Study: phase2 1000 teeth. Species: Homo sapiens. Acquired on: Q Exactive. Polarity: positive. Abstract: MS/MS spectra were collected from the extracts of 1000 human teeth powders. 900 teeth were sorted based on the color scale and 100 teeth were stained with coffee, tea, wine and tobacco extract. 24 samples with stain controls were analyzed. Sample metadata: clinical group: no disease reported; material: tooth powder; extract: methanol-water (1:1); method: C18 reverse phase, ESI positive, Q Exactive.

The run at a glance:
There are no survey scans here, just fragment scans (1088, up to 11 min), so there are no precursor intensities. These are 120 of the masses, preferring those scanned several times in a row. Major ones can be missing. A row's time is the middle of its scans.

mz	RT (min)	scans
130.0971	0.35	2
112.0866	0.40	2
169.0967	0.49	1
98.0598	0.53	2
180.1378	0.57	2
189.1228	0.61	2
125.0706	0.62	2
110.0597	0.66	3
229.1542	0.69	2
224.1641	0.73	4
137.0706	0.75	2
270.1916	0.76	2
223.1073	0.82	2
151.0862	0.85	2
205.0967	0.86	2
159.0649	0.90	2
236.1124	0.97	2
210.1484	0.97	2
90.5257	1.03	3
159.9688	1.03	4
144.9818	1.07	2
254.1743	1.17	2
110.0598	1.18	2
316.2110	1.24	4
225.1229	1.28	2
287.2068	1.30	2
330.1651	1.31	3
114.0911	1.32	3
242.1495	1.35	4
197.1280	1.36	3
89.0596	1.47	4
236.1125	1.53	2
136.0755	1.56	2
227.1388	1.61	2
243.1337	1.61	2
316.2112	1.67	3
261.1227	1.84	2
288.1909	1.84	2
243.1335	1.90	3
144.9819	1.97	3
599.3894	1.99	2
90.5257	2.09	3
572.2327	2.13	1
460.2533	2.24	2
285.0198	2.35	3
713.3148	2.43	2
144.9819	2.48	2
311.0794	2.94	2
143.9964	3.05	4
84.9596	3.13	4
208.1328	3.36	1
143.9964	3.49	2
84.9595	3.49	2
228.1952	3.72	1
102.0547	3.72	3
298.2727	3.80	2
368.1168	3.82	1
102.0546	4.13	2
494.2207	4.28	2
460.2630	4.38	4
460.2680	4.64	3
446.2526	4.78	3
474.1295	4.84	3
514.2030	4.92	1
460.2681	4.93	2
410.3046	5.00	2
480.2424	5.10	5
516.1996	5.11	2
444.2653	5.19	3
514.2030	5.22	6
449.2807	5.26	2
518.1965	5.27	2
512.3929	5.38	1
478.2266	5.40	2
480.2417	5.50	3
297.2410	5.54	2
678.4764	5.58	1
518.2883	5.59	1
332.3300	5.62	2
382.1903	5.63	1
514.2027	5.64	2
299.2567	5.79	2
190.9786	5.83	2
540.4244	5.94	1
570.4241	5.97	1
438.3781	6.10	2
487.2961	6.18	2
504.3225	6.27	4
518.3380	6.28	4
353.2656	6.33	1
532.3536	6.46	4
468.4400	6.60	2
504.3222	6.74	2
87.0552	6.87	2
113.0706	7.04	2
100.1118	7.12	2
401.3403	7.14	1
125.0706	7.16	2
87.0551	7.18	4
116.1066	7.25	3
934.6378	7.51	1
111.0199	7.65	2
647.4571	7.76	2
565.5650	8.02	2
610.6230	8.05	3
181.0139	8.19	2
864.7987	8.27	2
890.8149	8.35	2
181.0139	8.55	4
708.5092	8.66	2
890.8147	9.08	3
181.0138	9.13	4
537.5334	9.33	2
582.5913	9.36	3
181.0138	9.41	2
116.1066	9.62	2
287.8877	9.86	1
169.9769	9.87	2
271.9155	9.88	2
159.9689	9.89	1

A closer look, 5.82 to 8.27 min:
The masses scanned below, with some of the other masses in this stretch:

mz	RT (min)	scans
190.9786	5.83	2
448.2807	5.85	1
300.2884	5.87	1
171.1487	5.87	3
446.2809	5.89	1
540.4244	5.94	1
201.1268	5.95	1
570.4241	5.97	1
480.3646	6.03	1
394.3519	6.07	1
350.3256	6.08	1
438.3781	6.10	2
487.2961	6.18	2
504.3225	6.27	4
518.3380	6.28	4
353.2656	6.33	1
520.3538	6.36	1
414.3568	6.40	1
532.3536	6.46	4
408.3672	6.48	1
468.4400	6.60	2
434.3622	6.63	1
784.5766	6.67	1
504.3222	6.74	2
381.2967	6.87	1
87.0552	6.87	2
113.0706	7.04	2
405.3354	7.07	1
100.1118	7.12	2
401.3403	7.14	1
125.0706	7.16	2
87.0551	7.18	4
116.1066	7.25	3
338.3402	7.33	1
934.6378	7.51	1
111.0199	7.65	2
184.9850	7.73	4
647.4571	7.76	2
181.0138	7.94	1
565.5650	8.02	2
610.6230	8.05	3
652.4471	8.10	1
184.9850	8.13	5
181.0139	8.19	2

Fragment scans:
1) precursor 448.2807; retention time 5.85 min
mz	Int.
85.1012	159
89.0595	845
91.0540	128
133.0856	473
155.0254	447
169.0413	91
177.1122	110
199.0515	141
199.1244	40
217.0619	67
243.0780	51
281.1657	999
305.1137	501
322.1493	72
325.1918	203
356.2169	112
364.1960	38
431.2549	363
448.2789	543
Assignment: C23H43ClNO5+; most likely C23H39ClO5 as [M+NH4]+. No structure assigned.
Peak assignments: 85.1012 = C6H13+ | 91.0540 = C7H7+ | 155.0254 = C8H8ClO+ | 169.0413 = C9H10ClO+ | 199.0515 = C10H12ClO2+ | 199.1244 = C12H20Cl+ | 217.0619 = C10H14ClO3+ | 243.0780 = C12H16ClO3+ | 305.1137 = C14H22ClO5+ (C9H21N lost) | 431.2549 = C23H40ClO5+ (NH3 lost) | 448.2789 = C23H43ClNO5+ precursor

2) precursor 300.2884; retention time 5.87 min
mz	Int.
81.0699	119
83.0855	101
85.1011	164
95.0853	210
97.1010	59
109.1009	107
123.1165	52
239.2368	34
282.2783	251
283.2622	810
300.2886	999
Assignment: [M+H]+ of C18H37NO2; probably Palmitoylethanolamide, CCCCCCCCCCCCCCCC(=O)NCCO or a near isomer. Class: Organonitrogen compounds.
Peak assignments: 81.0699 = C6H9+ | 83.0855 = C6H11+ | 85.1011 = C6H13+ | 95.0853 = C7H11+ | 97.1010 = C7H13+ | 109.1009 = C8H13+ | 123.1165 = C9H15+ | 239.2368 = C16H31O+ (C2H7NO lost) | 282.2783 = C18H36NO+ (H2O lost) | 283.2622 = C18H35O2+ (NH3 lost) | 300.2886 = C18H38NO2+ precursor

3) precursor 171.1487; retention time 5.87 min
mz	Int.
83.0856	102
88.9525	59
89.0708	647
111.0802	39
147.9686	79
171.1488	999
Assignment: C9H19N2O+; most likely C9H18N2O as [M+H]+. No structure assigned.
Peak assignments: 83.0856 = C6H11+ (C3H8N2O lost) | 89.0708 = C3H9N2O+ (C6H10 lost) | 111.0802 = C7H11O+ (C2H8N2 lost) | 171.1488 = C9H19N2O+ precursor

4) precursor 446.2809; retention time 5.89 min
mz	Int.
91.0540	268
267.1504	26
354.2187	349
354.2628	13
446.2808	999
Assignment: Tentatively Strepthonium A, CC(C)(C)CC(C)(C)c1ccc(OCCOCC[N+](C)(C)Cc2ccccc2)c(Cl)c1 (C27H41ClNO2, [M]+). Class: Benzene and substituted derivatives.
Peak assignments: 91.0540 = C7H7+ | 267.1504 = C16H24ClO+ (C11H17NO lost) | 354.2187 = C20H33ClNO2+ (C7H8 lost) | 446.2808 = C27H41ClNO2+ precursor
Structure candidates for C27H41ClNO2 [M]+, most likely first: Strepthonium A, CC(C)(C)CC(C)(C)c1ccc(OCCOCC[N+](C)(C)Cc2ccccc2)c(Cl)c1 0.65 | other 0.35

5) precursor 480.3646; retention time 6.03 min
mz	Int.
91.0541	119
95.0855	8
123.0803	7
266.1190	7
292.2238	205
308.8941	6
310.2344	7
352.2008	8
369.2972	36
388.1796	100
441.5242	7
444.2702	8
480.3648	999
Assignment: C26H51NNaO5+; most likely C26H51NO5 as [M+Na]+. No structure assigned. Class: Fatty Acyls. This ion alone may not settle the call.
Peak assignments: 91.0541 = C7H7+ | 95.0855 = C7H11+ | 292.2238 = C16H31NNaO2+ (C10H20O3 lost) | 480.3648 = C26H51NNaO5+ precursor

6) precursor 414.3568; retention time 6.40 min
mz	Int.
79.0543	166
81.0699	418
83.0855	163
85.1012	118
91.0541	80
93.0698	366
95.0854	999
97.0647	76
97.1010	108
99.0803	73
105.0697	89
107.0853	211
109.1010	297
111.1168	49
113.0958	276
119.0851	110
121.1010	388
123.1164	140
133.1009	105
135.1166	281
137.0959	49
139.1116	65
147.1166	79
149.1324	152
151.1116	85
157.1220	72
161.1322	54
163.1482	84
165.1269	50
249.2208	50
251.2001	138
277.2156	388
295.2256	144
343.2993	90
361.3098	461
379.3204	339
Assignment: C24H48NO4+; most likely C24H44O4 as [M+NH4]+. No structure assigned.
Peak assignments: 79.0543 = C6H7+ | 81.0699 = C6H9+ | 83.0855 = C6H11+ | 85.1012 = C6H13+ | 91.0541 = C7H7+ | 93.0698 = C7H9+ | 95.0854 = C7H11+ | 97.0647 = C6H9O+ | 97.1010 = C7H13+ | 99.0803 = C6H11O+ | 105.0697 = C8H9+ | 107.0853 = C8H11+ | 109.1010 = C8H13+ | 111.1168 = C8H15+ | 113.0958 = C7H13O+ | 119.0851 = C9H11+ | 121.1010 = C9H13+ | 123.1164 = C9H15+ | 133.1009 = C10H13+ | 135.1166 = C10H15+ | 137.0959 = C9H13O+ | 139.1116 = C9H15O+ | 147.1166 = C11H15+ | 149.1324 = C11H17+ | 151.1116 = C10H15O+ | 157.1220 = C9H17O2+ | 161.1322 = C12H17+ | 163.1482 = C12H19+ | 165.1269 = C11H17O+ | 343.2993 = C24H39O+ | 361.3098 = C24H41O2+ (2 H2O + NH3 lost) | 379.3204 = C24H43O3+ (H2O + NH3 lost)

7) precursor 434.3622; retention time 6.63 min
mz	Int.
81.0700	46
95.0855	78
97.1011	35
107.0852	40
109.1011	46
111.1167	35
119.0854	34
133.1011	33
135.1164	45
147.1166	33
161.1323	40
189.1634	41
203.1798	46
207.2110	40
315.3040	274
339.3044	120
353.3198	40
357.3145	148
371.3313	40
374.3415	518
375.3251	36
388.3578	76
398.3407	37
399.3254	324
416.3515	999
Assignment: C27H48NO3+; most likely C27H47NO3 as [M+H]+. No structure assigned.
Peak assignments: 81.0700 = C6H9+ | 95.0855 = C7H11+ | 107.0852 = C8H11+ | 109.1011 = C8H13+ | 135.1164 = C10H15+ | 161.1323 = C12H17+ | 189.1634 = C14H21+ | 203.1798 = C15H23+ | 207.2110 = C15H27+ | 315.3040 = C23H39+ (C4H9NO3 lost) | 339.3044 = C25H39+ | 357.3145 = C25H41O+ (C2H7NO2 lost) | 374.3415 = C25H44NO+ (C2H4O2 lost) | 388.3578 = C26H46NO+ (CH2O2 lost) | 399.3254 = C27H43O2+ (H2O + NH3 lost) | 416.3515 = C27H46NO2+ (H2O lost)

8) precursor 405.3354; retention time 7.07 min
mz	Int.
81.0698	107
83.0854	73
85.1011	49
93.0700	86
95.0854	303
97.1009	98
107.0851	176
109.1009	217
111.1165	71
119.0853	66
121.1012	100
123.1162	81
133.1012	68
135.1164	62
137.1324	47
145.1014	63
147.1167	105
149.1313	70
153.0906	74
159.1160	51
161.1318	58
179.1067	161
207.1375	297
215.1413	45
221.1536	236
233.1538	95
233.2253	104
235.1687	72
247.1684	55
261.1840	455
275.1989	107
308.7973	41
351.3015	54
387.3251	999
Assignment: Composition C26H45O3+; not identified further.
Peak assignments: 81.0698 = C6H9+ | 83.0854 = C6H11+ | 85.1011 = C6H13+ | 93.0700 = C7H9+ | 95.0854 = C7H11+ | 97.1009 = C7H13+ | 107.0851 = C8H11+ | 109.1009 = C8H13+ | 111.1165 = C8H15+ | 119.0853 = C9H11+ | 121.1012 = C9H13+ | 123.1162 = C9H15+ | 133.1012 = C10H13+ | 135.1164 = C10H15+ | 137.1324 = C10H17+ | 145.1014 = C11H13+ | 147.1167 = C11H15+ | 149.1313 = C11H17+ | 153.0906 = C9H13O2+ | 159.1160 = C12H15+ | 161.1318 = C12H17+ | 179.1067 = C11H15O2+ | 207.1375 = C13H19O2+ (C13H26O lost) | 221.1536 = C14H21O2+ (C12H24O lost) | 233.1538 = C15H21O2+ (C11H24O lost) | 233.2253 = C17H29+ (C9H16O3 lost) | 235.1687 = C15H23O2+ (C11H22O lost) | 247.1684 = C16H23O2+ (C10H22O lost) | 261.1840 = C17H25O2+ (C9H20O lost) | 275.1989 = C18H27O2+ (C8H18O lost) | 387.3251 = C26H43O2+ (H2O lost)

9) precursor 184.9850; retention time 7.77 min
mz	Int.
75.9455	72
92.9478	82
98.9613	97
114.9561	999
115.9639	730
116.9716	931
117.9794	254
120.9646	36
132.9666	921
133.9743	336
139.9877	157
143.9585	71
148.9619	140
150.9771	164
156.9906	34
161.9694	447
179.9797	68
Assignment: Likely inorganic or metal-containing ion.

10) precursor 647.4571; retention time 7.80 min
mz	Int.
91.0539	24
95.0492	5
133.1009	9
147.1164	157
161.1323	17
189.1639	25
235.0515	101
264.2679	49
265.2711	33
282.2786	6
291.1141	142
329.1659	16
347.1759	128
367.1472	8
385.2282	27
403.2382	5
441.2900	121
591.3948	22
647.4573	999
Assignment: Tentatively Irgafos 168, CC(C)(C)c1ccc(OP(Oc2ccc(C(C)(C)C)cc2C(C)(C)C)Oc2ccc(C(C)(C)C)cc2C(C)(C)C)c(C(C)(C)C)c1 (C42H63O3P, [M+H]+). Class: Benzene and substituted derivatives.
Peak assignments: 91.0539 = C7H7+ | 133.1009 = C10H13+ | 147.1164 = C11H15+ | 161.1323 = C12H17+ | 189.1639 = C14H21+ | 235.0515 = C12H12O3P+ | 291.1141 = C16H20O3P+ | 347.1759 = C20H28O3P+ | 591.3948 = C38H56O3P+ (C4H8 lost) | 647.4573 = C42H64O3P+ precursor
Structure candidates for C42H63O3P [M+H]+, most likely first: Irgafos 168, CC(C)(C)c1ccc(OP(Oc2ccc(C(C)(C)C)cc2C(C)(C)C)Oc2ccc(C(C)(C)C)cc2C(C)(C)C)c(C(C)(C)C)c1 0.61 | tris(3,5-ditert-butylphenyl) phosphite, CC(C)(C)c1cc(OP(Oc2cc(C(C)(C)C)cc(C(C)(C)C)c2)Oc2cc(C(C)(C)C)cc(C(C)(C)C)c2)cc(C(C)(C)C)c1 0.04 | other 0.35

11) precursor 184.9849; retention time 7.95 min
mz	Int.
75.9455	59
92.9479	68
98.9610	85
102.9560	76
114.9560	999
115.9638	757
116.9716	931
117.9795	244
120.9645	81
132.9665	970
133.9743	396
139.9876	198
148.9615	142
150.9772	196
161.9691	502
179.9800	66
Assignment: Likely inorganic or metal-containing ion.

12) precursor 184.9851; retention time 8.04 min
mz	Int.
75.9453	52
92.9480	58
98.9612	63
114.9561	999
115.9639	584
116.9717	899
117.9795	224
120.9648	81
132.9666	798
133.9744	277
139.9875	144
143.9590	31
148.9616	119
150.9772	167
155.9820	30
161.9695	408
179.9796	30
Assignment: Likely inorganic or metal-containing ion.

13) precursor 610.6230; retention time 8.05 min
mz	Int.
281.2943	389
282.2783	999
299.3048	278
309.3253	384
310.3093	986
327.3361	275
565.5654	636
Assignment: Precursor loses C2H7N to 565.5654. Ranked ion formulas (unconfirmed): C38H80N3O2+ 0.81. If right, neutral C38H79N3O2, [M+H]+. Under C38H80N3O2+: fragment formulas: 565.5654 C36H73N2O2+, 327.3361 C20H43N2O+, 310.3093 C20H40NO+, 309.3253 C20H41N2+, 299.3048 C18H39N2O+, 282.2783 C18H36NO+, 281.2943 C18H37N2+. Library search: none.

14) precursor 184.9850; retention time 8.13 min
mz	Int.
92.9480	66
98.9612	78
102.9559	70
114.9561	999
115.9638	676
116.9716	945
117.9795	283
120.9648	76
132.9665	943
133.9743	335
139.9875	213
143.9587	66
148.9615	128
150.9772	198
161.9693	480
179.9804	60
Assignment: Likely inorganic or metal-containing ion.

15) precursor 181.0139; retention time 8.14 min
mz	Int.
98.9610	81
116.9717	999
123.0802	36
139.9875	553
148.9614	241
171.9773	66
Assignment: Likely inorganic or metal-containing ion.

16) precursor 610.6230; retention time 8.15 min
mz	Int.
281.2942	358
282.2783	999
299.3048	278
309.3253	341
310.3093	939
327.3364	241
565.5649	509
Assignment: Precursor loses C2H7N to 565.5649. Ranked ion formulas (unconfirmed): C38H80N3O2+ 0.81. If right, neutral C38H79N3O2, [M+H]+. Under C38H80N3O2+: fragment formulas: 565.5649 C36H73N2O2+, 327.3364 C20H43N2O+, 310.3093 C20H40NO+, 309.3253 C20H41N2+, 299.3048 C18H39N2O+, 282.2783 C18H36NO+, 281.2942 C18H37N2+. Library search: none.

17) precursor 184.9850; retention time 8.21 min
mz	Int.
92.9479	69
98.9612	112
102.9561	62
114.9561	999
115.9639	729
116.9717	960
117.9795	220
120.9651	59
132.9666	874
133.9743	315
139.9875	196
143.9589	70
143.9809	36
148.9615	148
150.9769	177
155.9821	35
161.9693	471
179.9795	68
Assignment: Likely inorganic or metal-containing ion.

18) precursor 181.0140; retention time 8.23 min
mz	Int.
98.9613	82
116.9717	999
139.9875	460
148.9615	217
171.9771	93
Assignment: Likely inorganic or metal-containing ion.

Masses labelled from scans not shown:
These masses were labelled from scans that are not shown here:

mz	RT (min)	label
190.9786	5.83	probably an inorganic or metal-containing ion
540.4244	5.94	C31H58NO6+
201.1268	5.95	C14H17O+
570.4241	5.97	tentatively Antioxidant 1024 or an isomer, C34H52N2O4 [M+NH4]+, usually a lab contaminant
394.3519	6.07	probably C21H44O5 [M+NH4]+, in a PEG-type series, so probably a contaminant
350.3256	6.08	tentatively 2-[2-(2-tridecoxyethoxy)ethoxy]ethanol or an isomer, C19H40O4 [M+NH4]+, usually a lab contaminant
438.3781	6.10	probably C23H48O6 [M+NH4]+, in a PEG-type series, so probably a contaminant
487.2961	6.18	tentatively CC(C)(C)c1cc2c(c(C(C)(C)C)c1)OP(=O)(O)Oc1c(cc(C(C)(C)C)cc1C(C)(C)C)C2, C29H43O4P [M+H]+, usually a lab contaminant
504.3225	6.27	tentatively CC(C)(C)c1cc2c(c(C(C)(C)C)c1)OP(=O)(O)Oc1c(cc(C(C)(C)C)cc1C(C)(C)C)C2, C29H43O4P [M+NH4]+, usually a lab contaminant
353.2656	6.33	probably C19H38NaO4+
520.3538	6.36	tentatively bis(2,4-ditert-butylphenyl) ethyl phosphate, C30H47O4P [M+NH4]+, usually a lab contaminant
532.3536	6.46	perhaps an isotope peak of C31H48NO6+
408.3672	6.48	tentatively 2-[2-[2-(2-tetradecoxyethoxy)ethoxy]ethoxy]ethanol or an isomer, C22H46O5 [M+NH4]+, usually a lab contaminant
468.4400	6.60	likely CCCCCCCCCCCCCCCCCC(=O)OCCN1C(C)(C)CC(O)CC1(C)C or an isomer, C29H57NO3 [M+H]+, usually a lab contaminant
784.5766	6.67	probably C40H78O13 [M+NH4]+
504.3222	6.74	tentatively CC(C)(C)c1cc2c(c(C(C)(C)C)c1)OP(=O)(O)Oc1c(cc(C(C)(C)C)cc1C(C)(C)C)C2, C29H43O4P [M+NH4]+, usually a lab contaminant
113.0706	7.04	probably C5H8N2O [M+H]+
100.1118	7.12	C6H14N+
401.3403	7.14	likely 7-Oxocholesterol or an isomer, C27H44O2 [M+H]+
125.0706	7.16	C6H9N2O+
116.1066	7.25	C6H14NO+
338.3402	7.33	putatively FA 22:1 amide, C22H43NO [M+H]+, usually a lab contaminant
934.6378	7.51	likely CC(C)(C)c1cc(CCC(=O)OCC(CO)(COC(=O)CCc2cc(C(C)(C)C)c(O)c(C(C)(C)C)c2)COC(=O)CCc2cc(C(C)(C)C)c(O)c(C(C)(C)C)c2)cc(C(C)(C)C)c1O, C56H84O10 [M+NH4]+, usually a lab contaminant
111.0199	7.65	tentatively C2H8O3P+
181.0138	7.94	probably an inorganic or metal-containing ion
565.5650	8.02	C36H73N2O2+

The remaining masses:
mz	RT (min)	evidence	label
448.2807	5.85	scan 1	probably C23H39ClO5 [M+NH4]+
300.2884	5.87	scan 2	likely Palmitoylethanolamide or an isomer, C18H37NO2 [M+H]+
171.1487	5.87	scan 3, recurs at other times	probably C9H18N2O [M+H]+ (perhaps background, or a peak's tail)
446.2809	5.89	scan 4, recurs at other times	tentatively Strepthonium A, C27H41ClNO2 [M]+ (perhaps background, or a peak's tail)
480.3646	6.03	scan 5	probably C26H51NO5 [M+Na]+
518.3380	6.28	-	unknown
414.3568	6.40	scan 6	probably C24H44O4 [M+NH4]+
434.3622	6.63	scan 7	probably C27H47NO3 [M+H]+
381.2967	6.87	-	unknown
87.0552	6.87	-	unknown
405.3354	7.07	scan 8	C26H45O3+
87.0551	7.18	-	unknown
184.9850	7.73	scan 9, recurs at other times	probably an inorganic or metal-containing ion (perhaps background, or a peak's tail)
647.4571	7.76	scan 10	tentatively Irgafos 168, C42H63O3P [M+H]+, usually a lab contaminant
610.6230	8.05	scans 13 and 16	unknown
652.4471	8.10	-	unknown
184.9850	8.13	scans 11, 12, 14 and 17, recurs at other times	probably an inorganic or metal-containing ion (perhaps background, or a peak's tail)
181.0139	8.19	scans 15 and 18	probably an inorganic or metal-containing ion